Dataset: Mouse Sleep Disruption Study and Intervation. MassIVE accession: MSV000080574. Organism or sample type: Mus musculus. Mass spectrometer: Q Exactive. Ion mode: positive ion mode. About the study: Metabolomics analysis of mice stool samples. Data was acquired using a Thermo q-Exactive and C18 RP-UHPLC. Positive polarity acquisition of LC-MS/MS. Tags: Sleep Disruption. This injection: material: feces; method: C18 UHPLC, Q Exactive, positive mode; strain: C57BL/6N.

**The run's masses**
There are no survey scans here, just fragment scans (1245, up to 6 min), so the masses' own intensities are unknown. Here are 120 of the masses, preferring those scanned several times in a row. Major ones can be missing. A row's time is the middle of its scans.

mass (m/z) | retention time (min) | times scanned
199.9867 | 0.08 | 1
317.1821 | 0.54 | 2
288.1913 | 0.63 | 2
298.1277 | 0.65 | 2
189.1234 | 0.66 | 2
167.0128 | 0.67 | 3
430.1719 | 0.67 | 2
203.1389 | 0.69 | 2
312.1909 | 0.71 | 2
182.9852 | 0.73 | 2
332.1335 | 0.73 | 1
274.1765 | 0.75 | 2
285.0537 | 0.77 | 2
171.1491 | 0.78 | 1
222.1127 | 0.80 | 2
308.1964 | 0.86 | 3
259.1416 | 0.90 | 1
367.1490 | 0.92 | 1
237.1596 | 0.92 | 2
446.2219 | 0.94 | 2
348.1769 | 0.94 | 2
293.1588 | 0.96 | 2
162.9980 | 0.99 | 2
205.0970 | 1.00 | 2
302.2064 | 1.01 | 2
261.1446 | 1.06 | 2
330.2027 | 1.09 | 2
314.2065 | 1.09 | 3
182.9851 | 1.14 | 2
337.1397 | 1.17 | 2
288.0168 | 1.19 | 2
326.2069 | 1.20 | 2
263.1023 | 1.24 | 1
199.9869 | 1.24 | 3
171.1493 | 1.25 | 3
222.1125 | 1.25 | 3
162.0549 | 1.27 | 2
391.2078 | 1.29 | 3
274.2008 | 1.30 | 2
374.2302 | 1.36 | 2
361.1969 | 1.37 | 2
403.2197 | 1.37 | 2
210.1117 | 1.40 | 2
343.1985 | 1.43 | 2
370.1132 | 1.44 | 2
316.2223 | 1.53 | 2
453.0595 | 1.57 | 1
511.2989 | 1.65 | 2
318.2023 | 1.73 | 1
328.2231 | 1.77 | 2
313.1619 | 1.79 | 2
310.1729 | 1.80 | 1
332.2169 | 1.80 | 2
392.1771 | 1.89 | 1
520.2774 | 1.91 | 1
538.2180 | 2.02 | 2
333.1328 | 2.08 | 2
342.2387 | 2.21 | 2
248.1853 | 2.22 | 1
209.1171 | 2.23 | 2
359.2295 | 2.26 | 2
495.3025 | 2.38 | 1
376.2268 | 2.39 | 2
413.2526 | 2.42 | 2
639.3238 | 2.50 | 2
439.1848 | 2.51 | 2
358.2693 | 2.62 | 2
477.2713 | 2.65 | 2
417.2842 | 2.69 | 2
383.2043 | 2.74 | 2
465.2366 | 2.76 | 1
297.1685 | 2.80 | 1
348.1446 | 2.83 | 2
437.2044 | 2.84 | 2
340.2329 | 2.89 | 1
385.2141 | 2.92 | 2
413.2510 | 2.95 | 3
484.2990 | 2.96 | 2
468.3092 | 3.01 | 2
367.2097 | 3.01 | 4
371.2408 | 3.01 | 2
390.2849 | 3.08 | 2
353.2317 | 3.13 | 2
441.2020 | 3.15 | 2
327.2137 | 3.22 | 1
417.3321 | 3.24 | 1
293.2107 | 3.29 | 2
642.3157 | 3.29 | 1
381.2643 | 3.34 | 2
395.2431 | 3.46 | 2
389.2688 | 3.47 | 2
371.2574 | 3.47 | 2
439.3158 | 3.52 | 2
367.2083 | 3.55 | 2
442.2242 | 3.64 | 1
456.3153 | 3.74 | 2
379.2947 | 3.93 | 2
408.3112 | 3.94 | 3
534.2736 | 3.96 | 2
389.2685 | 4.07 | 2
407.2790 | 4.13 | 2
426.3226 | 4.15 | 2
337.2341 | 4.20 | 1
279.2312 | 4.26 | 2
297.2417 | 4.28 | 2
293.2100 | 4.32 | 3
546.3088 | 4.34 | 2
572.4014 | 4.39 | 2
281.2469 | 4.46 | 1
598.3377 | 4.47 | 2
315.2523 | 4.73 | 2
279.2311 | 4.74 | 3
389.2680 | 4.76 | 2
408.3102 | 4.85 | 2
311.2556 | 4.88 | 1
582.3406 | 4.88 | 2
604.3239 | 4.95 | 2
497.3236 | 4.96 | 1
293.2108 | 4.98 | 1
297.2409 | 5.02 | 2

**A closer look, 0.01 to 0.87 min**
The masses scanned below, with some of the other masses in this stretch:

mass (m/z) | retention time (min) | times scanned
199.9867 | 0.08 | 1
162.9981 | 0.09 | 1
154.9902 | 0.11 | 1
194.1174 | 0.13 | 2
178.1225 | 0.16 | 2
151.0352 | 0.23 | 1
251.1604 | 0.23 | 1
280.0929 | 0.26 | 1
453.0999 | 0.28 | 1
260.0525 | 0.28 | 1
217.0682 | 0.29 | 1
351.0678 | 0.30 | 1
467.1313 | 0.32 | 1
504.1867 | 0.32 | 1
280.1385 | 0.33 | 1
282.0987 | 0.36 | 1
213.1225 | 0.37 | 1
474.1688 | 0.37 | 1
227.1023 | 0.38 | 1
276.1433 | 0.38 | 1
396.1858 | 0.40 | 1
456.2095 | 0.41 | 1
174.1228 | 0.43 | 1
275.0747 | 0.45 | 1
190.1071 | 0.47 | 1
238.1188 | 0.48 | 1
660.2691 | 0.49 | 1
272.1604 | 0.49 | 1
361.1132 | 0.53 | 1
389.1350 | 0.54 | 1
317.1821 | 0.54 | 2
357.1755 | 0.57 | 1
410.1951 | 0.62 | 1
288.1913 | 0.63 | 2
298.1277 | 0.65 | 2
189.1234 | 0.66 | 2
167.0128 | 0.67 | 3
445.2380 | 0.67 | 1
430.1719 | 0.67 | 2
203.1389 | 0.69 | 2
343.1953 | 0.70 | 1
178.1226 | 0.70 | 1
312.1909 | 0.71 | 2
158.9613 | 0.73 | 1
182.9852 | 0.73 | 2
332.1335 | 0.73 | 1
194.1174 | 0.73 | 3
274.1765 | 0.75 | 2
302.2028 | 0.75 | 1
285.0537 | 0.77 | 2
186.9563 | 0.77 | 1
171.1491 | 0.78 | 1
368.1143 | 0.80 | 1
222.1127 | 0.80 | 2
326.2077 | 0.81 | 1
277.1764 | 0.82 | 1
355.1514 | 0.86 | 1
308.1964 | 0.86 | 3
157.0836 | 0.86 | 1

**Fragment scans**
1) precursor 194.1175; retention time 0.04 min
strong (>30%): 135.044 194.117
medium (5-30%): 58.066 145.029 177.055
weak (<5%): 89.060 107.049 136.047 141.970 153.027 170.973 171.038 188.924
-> C11H16NO2+; most likely C11H15NO2 as [M+H]+. No structure assigned. This scan alone may not settle the call.
Peak formulas, by exact mass:
  194.117: C11H16NO2+ precursor
  135.044: C8H7O2+ (loss of C3H9N)
  107.049: C7H7O+ (loss of C4H9NO)
  58.066: C3H8N+ (loss of C8H8O2)
Structure candidates for C11H15NO2 [M+H]+, most likely first:
  Butyl 4-aminobenzoate, CCCCOC(=O)c1ccc(N)cc1, p=8%
  CNC(C)Cc1cccc(C(=O)O)c1 (in silico), p=5%
  4-[2-(methylamino)propyl]benzoic acid, CNC(C)Cc1ccc(C(=O)O)cc1, p=3%
  none of these, p=84%

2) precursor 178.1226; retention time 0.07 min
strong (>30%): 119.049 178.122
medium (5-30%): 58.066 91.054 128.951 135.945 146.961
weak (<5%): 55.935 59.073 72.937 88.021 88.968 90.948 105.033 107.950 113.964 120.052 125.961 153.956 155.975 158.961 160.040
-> Likely trimethyl(phenacyl)azanium, C[N+](C)(C)CC(=O)c1ccccc1 (C11H16NO, [M]+).
Peak formulas, by exact mass:
  178.122: C11H16NO+ precursor
  119.049: C8H7O+ (loss of C3H9N)
  91.054: C7H7+ (loss of C4H9NO)
  58.066: C3H8N+ dimethyliminium
Structure candidates for C11H16NO [M]+, most likely first:
  trimethyl(phenacyl)azanium, C[N+](C)(C)CC(=O)c1ccccc1, p=75%
  none of these, p=25%

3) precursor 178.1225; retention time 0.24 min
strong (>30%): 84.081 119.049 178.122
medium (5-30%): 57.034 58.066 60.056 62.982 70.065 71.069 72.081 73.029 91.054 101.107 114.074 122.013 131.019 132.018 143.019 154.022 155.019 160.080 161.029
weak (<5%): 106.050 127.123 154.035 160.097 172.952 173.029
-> C11H16NO+; most likely C11H15NO as [M+H]+. No structure assigned.
Peak formulas, by exact mass:
  178.122: C11H16NO+ precursor
  119.049: C8H7O+ (loss of C3H9N)
  91.054: C7H7+ (loss of C4H9NO)
  84.081: C5H10N+ (loss of C6H6O)
  72.081: C4H10N+ (loss of C7H6O)
  70.065: C4H8N+ (loss of C7H8O)
  58.066: C3H8N+ (loss of C8H8O)
  57.034: C3H5O+ (loss of C8H11N)

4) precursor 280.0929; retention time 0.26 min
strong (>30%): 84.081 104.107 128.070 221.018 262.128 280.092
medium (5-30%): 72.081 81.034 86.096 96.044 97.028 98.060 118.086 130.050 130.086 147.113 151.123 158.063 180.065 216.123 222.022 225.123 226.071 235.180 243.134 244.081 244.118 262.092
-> Likely Glycero-3-phosphocholine, C[N+](C)(C)CCOP(=O)([O-])OCC(O)CO (C8H20NO6P, [M+Na]+).
Peak formulas, by exact mass:
  280.092: C8H20NNaO6P+ precursor
  221.018: C5H11NaO6P+ (loss of C3H9N)
  130.086: C6H12NO2+
  130.050: C5H8NO3+
  128.070: C6H10NO2+
  118.086: C5H12NO2+ (loss of C3H8NaO4P)
  104.107: C5H14NO+ choline
  98.060: C5H8NO+
  97.028: C5H5O2+
  96.044: C5H6NO+
  86.096: C5H12N+ (loss of C3H8NaO6P)
  84.081: C5H10N+
  81.034: C5H5O+
  72.081: C4H10N+
Structure candidates for C8H20NO6P [M+Na]+, most likely first:
  Glycero-3-phosphocholine, C[N+](C)(C)CCOP(=O)([O-])OCC(O)CO, p=79%
  none of these, p=21%

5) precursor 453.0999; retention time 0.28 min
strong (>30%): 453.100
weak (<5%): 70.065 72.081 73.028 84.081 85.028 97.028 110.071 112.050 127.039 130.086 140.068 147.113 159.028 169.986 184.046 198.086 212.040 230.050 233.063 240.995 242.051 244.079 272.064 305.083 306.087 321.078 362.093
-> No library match. No confident formula. Fragments with one fitting formula: 147.113 C6H15N2O2+, 112.050 C4H6N3O+, 85.028 C4H5O2+, 84.081 C5H10N+, 73.028 C3H5O2+, 72.081 C4H10N+, 70.065 C4H8N+. Often a marker: 84.081 (lysine or pipecolate immonium), 70.065 (proline immonium); isomers are possible.

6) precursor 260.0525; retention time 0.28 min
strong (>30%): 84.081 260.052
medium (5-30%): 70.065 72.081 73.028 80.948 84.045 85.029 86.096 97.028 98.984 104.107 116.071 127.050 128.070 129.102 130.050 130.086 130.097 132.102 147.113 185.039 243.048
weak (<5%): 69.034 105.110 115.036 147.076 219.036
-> Best ion formula, uncertain: C6H15NO8P+. The call may need more than this one scan.
Peak formulas, by exact mass:
  260.052: C6H15NO8P+ precursor
  130.086: C6H12NO2+ (loss of H3O6P)
  130.050: C5H8NO3+
  128.070: C6H10NO2+
  116.071: C5H10NO2+ (loss of CH5O6P)
  104.107: C5H14NO+ (loss of CHO7P)
  98.984: H4O4P+ (loss of C6H11NO4)
  97.028: C5H5O2+
  86.096: C5H12N+ (loss of CH3O8P)
  85.029: C4H5O2+
  84.081: C5H10N+ (loss of CH5O8P)
  84.045: C4H6NO+
  73.028: C3H5O2+ (loss of C3H10NO6P)
  72.081: C4H10N+ (loss of C2H5O8P)
  70.065: C4H8N+ (loss of C2H7O8P)
  69.034: C4H5O+
Structure candidates for C6H14NO8P [M+H]+, most likely first:
  glycero-3-phosphoserine, NC(COP(=O)(O)OCC(O)CO)C(=O)O, p=46%
  none of these, p=54%

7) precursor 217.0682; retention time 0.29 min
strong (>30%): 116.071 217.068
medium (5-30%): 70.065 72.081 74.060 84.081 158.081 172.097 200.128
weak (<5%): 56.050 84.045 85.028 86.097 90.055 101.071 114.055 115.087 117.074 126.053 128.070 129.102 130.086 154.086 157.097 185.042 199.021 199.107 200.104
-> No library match. No confident formula. Fragments with one fitting formula: 101.071 C4H9N2O+, 84.045 C4H6NO+, 74.060 C3H8NO+, 70.065 C4H8N+. Often a marker: 70.065 (proline immonium); isomers are possible.

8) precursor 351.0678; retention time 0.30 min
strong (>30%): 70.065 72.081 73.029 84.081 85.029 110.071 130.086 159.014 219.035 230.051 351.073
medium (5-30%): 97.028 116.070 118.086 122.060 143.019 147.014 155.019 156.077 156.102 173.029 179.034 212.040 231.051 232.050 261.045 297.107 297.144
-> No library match. No confident formula. Fragments with one fitting formula: 118.086 C5H12NO2+, 116.070 C5H10NO2+, 85.029 C4H5O2+, 84.081 C5H10N+, 73.029 C3H5O2+, 72.081 C4H10N+, 70.065 C4H8N+. Often a marker: 84.081 (lysine or pipecolate immonium), 70.065 (proline immonium); isomers are possible.

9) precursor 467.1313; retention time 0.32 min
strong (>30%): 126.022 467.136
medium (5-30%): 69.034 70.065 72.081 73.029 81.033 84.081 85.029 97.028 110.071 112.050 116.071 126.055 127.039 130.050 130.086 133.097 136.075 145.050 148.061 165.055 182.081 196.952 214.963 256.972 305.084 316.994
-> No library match. No confident formula. Fragments with one fitting formula: 130.050 C5H8NO3+, 116.071 C5H10NO2+, 85.029 C4H5O2+, 84.081 C5H10N+, 73.029 C3H5O2+, 72.081 C4H10N+, 70.065 C4H8N+, 69.034 C4H5O+. Often a marker: 84.081 (lysine or pipecolate immonium), 70.065 (proline immonium); isomers are possible.

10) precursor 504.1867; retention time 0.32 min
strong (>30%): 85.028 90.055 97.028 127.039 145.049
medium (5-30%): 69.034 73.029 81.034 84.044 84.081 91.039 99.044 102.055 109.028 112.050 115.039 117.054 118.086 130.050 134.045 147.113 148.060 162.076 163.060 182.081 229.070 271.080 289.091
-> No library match. Candidate ion formulas, none certain: C25H30NO10+, score 0.29. Fragments with one fitting formula: 147.113 C6H15N2O2+, 130.050 C5H8NO3+, 118.086 C5H12NO2+, 117.054 C5H9O3+, 115.039 C5H7O3+, 102.055 C4H8NO2+, 91.039 C3H7O3+, 90.055 C3H8NO2+, 85.028 C4H5O2+, 84.081 C5H10N+, 84.044 C4H6NO+, 73.029 C3H5O2+, 69.034 C4H5O+.

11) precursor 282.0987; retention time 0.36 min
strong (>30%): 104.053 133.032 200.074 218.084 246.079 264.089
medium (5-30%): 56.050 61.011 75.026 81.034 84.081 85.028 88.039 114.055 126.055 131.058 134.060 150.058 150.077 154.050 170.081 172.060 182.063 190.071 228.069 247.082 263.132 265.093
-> C10H20NO6S+; most likely C10H19NO6S as [M+H]+. No structure assigned.
Peak formulas, by exact mass:
  264.089: C10H18NO5S+ (loss of H2O)
  246.079: C10H16NO4S+ (loss of 2 H2O)
  228.069: C10H14NO3S+ (loss of 3 H2O)
  218.084: C9H16NO3S+ (loss of CH2O2 + H2O)
  200.074: C9H14NO2S+
  190.071: C7H12NO5+ (loss of C3H8OS)
  182.063: C9H12NOS+
  172.060: C7H10NO4+
  170.081: C8H12NO3+
  154.050: C7H8NO3+
  150.058: C5H12NO2S+ (loss of C5H8O4)
  134.060: C8H8NO+
  133.032: C5H9O2S+ (loss of C5H11NO4)
  126.055: C6H8NO2+
  114.055: C5H8NO2+ (loss of C5H12O4S)
  104.053: C4H10NS+ (loss of C6H10O6)
  88.039: C3H6NO2+ (loss of C7H14O4S)
  85.028: C4H5O2+ (loss of C6H15NO4S)
  84.081: C5H10N+ (loss of C5H10O6S)
  81.034: C5H5O+
  75.026: C3H7S+
  61.011: C2H5S+
  56.050: C3H6N+
Structure candidates for C10H19NO6S [M+H]+, most likely first:
  CSCCC(NCC(=O)C(O)C(O)CO)C(=O)O, p=12%
  none of these, p=88%

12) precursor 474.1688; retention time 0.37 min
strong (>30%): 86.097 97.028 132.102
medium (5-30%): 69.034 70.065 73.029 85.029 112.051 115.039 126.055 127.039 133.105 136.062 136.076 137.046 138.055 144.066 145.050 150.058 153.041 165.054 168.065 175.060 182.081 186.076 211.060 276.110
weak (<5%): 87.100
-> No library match. Candidate ion formulas, none certain: C23H28N3O6S+, score 0.10. Fragments with one fitting formula: 144.066 C6H10NO3+, 115.039 C5H7O3+, 86.097 C5H12N+, 85.029 C4H5O2+, 73.029 C3H5O2+, 70.065 C4H8N+, 69.034 C4H5O+. Often a marker: 86.097 (leucine or isoleucine immonium); isomers are possible.

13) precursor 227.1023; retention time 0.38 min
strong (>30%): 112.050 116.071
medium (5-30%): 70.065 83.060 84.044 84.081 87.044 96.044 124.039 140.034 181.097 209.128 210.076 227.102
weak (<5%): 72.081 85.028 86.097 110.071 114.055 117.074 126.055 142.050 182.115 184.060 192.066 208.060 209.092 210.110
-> C10H15N2O4+; most likely C10H14N2O4 as [M+H]+. No structure assigned.
Peak formulas, by exact mass:
  227.102: C10H15N2O4+ precursor
  210.076: C10H12NO4+ (loss of NH3)
  209.092: C10H13N2O3+ (loss of H2O)
  181.097: C9H13N2O2+ (loss of CH2O2)
  140.034: C6H6NO3+ (loss of C4H9NO)
  124.039: C6H6NO2+ (loss of C4H9NO2)
  116.071: C5H10NO2+ (loss of C5H5NO2)
  96.044: C5H6NO+ (loss of C5H9NO3)
  87.044: C4H7O2+ (loss of C6H8N2O2)
  84.081: C5H10N+ (loss of C5H5NO4)
  84.044: C4H6NO+ (loss of C6H9NO3)
  83.060: C4H7N2+ (loss of C6H8O4)
  70.065: C4H8N+ (loss of C6H7NO4)
Structure candidates for C10H14N2O4 [M+H]+, most likely first:
  PyroGlu-Pro, O=C1CCC(C(=O)N2CCCC2C(=O)O)N1, p=28%
  none of these, p=72%

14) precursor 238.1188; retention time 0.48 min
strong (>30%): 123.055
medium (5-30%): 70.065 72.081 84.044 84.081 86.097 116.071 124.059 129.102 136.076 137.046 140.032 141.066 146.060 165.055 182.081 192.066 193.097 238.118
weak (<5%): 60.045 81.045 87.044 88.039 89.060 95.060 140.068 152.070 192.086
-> C11H16N3O3+; most likely C11H15N3O3 as [M+H]+. No structure assigned. This scan alone may not settle the call.
Peak formulas, by exact mass:
  238.118: C11H16N3O3+ precursor
  193.097: C10H13N2O2+ (loss of CH3NO)
  192.066: C10H10NO3+ (loss of CH6N2)
  182.081: C9H12NO3+ (loss of C2H4N2)
  165.055: C9H9O3+ (loss of C2H7N3)
  146.060: C9H8NO+ (loss of C2H8N2O2)
  141.066: C6H9N2O2+ (loss of C5H7NO)
  136.076: C8H10NO+ (loss of C3H6N2O2)
  129.102: C6H13N2O+ (loss of C5H3NO2)
  123.055: C6H7N2O+ (loss of C5H9NO2)
  116.071: C5H10NO2+ (loss of C6H6N2O)
  88.039: C3H6NO2+ (loss of C8H10N2O)
  86.097: C5H12N+ (loss of C6H4N2O3)
  84.081: C5H10N+ (loss of C6H6N2O3)
  84.044: C4H6NO+ (loss of C7H10N2O2)
  81.045: C4H5N2+ (loss of C7H11NO3)
  72.081: C4H10N+ (loss of C7H6N2O3)
  70.065: C4H8N+ (loss of C7H8N2O3)
Structure candidates for C11H15N3O3 [M+H]+, most likely first:
  O=C(O)C1CCCN1C(=O)CCc1c[nH]cn1 (in silico), p=16%
  2-[(2-aminoacetyl)amino]-3-(4-hydroxyphenyl)propanamide, NCC(=O)NC(Cc1ccc(O)cc1)C(N)=O, p=3%
  none of these, p=81%

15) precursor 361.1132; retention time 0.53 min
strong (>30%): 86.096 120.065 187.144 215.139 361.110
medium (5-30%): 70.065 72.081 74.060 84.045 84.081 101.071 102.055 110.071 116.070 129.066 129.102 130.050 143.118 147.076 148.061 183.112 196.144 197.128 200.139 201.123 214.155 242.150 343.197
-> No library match. No confident formula. Fragments with one fitting formula: 147.076 C5H11N2O3+, 130.050 C5H8NO3+, 129.066 C5H9N2O2+, 120.065 C4H10NO3+, 116.070 C5H10NO2+, 102.055 C4H8NO2+, 101.071 C4H9N2O+, 86.096 C5H12N+, 84.081 C5H10N+, 84.045 C4H6NO+, 74.060 C3H8NO+, 72.081 C4H10N+, 70.065 C4H8N+. Often a marker: 86.096 (leucine or isoleucine immonium), 70.065 (proline immonium); isomers are possible.

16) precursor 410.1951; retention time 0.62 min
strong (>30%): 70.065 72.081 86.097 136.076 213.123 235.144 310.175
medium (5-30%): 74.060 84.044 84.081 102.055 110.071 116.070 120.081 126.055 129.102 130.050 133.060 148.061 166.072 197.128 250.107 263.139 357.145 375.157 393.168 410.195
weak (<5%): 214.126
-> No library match. No confident formula. Neutral losses: NH3 to 393.168, H2O + NH3 to 375.157. Fragments with one fitting formula: 130.050 C5H8NO3+, 120.081 C8H10N+, 116.070 C5H10NO2+, 102.055 C4H8NO2+, 86.097 C5H12N+, 84.081 C5H10N+, 84.044 C4H6NO+, 74.060 C3H8NO+, 72.081 C4H10N+, 70.065 C4H8N+. Often a marker: 86.097 (leucine or isoleucine immonium), 84.081 (lysine or pipecolate immonium), 70.065 (proline immonium); isomers are possible.

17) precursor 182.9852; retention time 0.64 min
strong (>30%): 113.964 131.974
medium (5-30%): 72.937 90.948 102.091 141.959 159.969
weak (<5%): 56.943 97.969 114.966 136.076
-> Reads as inorganic or metal-containing ion.

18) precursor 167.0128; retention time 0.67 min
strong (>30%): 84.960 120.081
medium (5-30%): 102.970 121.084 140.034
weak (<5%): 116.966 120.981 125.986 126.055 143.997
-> Reads as calcium adduct ion (CaC5H7N2O2+).

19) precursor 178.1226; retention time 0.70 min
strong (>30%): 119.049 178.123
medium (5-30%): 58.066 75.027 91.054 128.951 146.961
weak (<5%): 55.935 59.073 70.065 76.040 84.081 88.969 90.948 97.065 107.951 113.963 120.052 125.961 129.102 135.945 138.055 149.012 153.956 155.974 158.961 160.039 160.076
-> [M]+ of C11H16NO; a weak lead is trimethyl(phenacyl)azanium, C[N+](C)(C)CC(=O)c1ccccc1 or something close to it.
Peak formulas, by exact mass:
  178.123: C11H16NO+ precursor
  119.049: C8H7O+ (loss of C3H9N)
  91.054: C7H7+ (loss of C4H9NO)
  84.081: C5H10N+ (loss of C6H6O)
  70.065: C4H8N+ (loss of C7H8O)
  58.066: C3H8N+ (loss of C8H8O)
Structure candidates for C11H16NO [M]+, most likely first:
  trimethyl(phenacyl)azanium, C[N+](C)(C)CC(=O)c1ccccc1, p=43%
  none of these, p=57%

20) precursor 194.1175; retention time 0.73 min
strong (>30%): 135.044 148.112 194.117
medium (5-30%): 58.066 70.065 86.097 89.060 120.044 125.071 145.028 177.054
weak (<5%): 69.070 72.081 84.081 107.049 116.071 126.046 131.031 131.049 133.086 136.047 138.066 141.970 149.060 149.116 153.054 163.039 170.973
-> C11H16NO2+; most likely C11H15NO2 as [M+H]+. No structure assigned.
Peak formulas, by exact mass:
  194.117: C11H16NO2+ precursor
  149.060: C9H9O2+ (loss of C2H7N)
  148.112: C10H14N+ (loss of CH2O2)
  135.044: C8H7O2+ (loss of C3H9N)
  131.049: C9H7O+
  120.044: C7H6NO+ (loss of C4H10O)
  116.071: C5H10NO2+ (loss of C6H6)
  107.049: C7H7O+ (loss of C4H9NO)
  86.097: C5H12N+ (loss of C6H4O2)
  84.081: C5H10N+ (loss of C6H6O2)
  72.081: C4H10N+ (loss of C7H6O2)
  70.065: C4H8N+ (loss of C7H8O2)
  69.070: C5H9+ (loss of C6H7NO2)
  58.066: C3H8N+ (loss of C8H8O2)

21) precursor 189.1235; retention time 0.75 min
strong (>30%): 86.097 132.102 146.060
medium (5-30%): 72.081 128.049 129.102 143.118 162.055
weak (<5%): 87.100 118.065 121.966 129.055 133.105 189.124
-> C8H17N2O3+; most likely C8H16N2O3 as [M+H]+. No structure assigned.
Peak formulas, by exact mass:
  189.124: C8H17N2O3+ precursor
  143.118: C7H15N2O+ (loss of CH2O2)
  132.102: C6H14NO2+ (loss of C2H3NO)
  129.102: C6H13N2O+ (loss of C2H4O2)
  86.097: C5H12N+ (loss of C3H5NO3)
  72.081: C4H10N+ (loss of C4H7NO3)
Structure candidates for C8H16N2O3 [M+H]+, most likely first:
  Gly-Leu, CC(C)CC(NC(=O)CN)C(=O)O, p=21%
  Gly-Ile, CCC(C)C(NC(=O)CN)C(=O)O, p=10%
  none of these, p=69%

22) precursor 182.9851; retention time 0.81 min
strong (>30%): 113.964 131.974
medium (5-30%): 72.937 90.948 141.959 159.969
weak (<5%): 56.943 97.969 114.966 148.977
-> Reads as inorganic or metal-containing ion.

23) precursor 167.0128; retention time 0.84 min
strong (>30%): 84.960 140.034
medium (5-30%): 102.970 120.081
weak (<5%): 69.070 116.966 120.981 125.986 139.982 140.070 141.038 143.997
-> Reads as calcium adduct ion (CaC5H7N2O2+).

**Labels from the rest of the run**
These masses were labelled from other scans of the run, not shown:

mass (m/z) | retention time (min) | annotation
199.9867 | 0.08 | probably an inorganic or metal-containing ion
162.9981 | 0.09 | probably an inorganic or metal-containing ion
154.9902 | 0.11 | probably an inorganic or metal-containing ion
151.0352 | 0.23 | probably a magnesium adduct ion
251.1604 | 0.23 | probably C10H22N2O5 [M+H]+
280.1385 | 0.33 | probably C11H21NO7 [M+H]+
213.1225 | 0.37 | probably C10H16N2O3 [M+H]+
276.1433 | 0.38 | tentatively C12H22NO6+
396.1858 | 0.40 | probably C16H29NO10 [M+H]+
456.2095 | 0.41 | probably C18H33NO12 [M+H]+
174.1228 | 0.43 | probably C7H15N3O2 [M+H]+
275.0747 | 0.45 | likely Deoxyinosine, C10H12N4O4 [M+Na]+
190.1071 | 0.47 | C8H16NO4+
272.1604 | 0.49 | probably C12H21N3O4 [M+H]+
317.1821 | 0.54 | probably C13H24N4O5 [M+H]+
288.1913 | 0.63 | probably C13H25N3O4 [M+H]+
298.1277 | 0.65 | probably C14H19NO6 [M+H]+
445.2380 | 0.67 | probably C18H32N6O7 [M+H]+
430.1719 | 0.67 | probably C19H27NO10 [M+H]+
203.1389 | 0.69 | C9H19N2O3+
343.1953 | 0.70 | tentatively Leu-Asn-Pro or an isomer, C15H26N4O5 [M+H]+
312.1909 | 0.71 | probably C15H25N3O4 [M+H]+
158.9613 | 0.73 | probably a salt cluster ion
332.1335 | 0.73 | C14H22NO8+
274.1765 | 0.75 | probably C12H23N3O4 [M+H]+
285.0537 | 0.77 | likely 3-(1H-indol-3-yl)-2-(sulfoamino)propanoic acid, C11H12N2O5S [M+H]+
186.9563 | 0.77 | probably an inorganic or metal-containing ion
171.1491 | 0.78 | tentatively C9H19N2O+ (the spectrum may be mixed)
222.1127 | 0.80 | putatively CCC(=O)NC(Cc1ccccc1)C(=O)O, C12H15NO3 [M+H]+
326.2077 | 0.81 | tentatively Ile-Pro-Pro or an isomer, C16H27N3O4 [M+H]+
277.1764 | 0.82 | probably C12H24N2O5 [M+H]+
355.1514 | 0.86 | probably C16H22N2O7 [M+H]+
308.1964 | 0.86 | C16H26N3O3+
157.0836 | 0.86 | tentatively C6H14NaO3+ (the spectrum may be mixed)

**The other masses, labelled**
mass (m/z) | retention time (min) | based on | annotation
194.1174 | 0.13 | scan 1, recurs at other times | probably C11H15NO2 [M+H]+ (perhaps background, or a peak's tail)
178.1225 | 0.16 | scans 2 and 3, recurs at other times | likely trimethyl(phenacyl)azanium, C11H16NO [M]+ (perhaps background, or a peak's tail)
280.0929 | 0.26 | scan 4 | likely Glycero-3-phosphocholine, C8H20NO6P [M+Na]+
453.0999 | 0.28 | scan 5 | unknown
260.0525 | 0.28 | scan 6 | tentatively C6H15NO8P+
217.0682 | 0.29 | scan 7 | unknown
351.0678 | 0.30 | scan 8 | unknown
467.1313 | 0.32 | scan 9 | unknown
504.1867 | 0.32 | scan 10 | unknown
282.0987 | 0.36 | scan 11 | probably C10H19NO6S [M+H]+
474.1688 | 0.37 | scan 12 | unknown
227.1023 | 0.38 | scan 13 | probably C10H14N2O4 [M+H]+
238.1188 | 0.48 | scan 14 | probably C11H15N3O3 [M+H]+
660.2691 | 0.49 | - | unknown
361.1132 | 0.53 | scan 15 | unknown
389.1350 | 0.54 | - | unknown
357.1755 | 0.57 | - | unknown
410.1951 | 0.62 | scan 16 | unknown
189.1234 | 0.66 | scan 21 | probably C8H16N2O3 [M+H]+
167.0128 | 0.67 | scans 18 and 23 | probably a calcium adduct ion
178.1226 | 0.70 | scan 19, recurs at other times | tentatively trimethyl(phenacyl)azanium or an isomer, C11H16NO [M]+ (perhaps background, or a peak's tail)
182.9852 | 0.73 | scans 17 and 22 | probably an inorganic or metal-containing ion
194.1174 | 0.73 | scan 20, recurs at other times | probably C11H15NO2 [M+H]+ (perhaps background, or a peak's tail)
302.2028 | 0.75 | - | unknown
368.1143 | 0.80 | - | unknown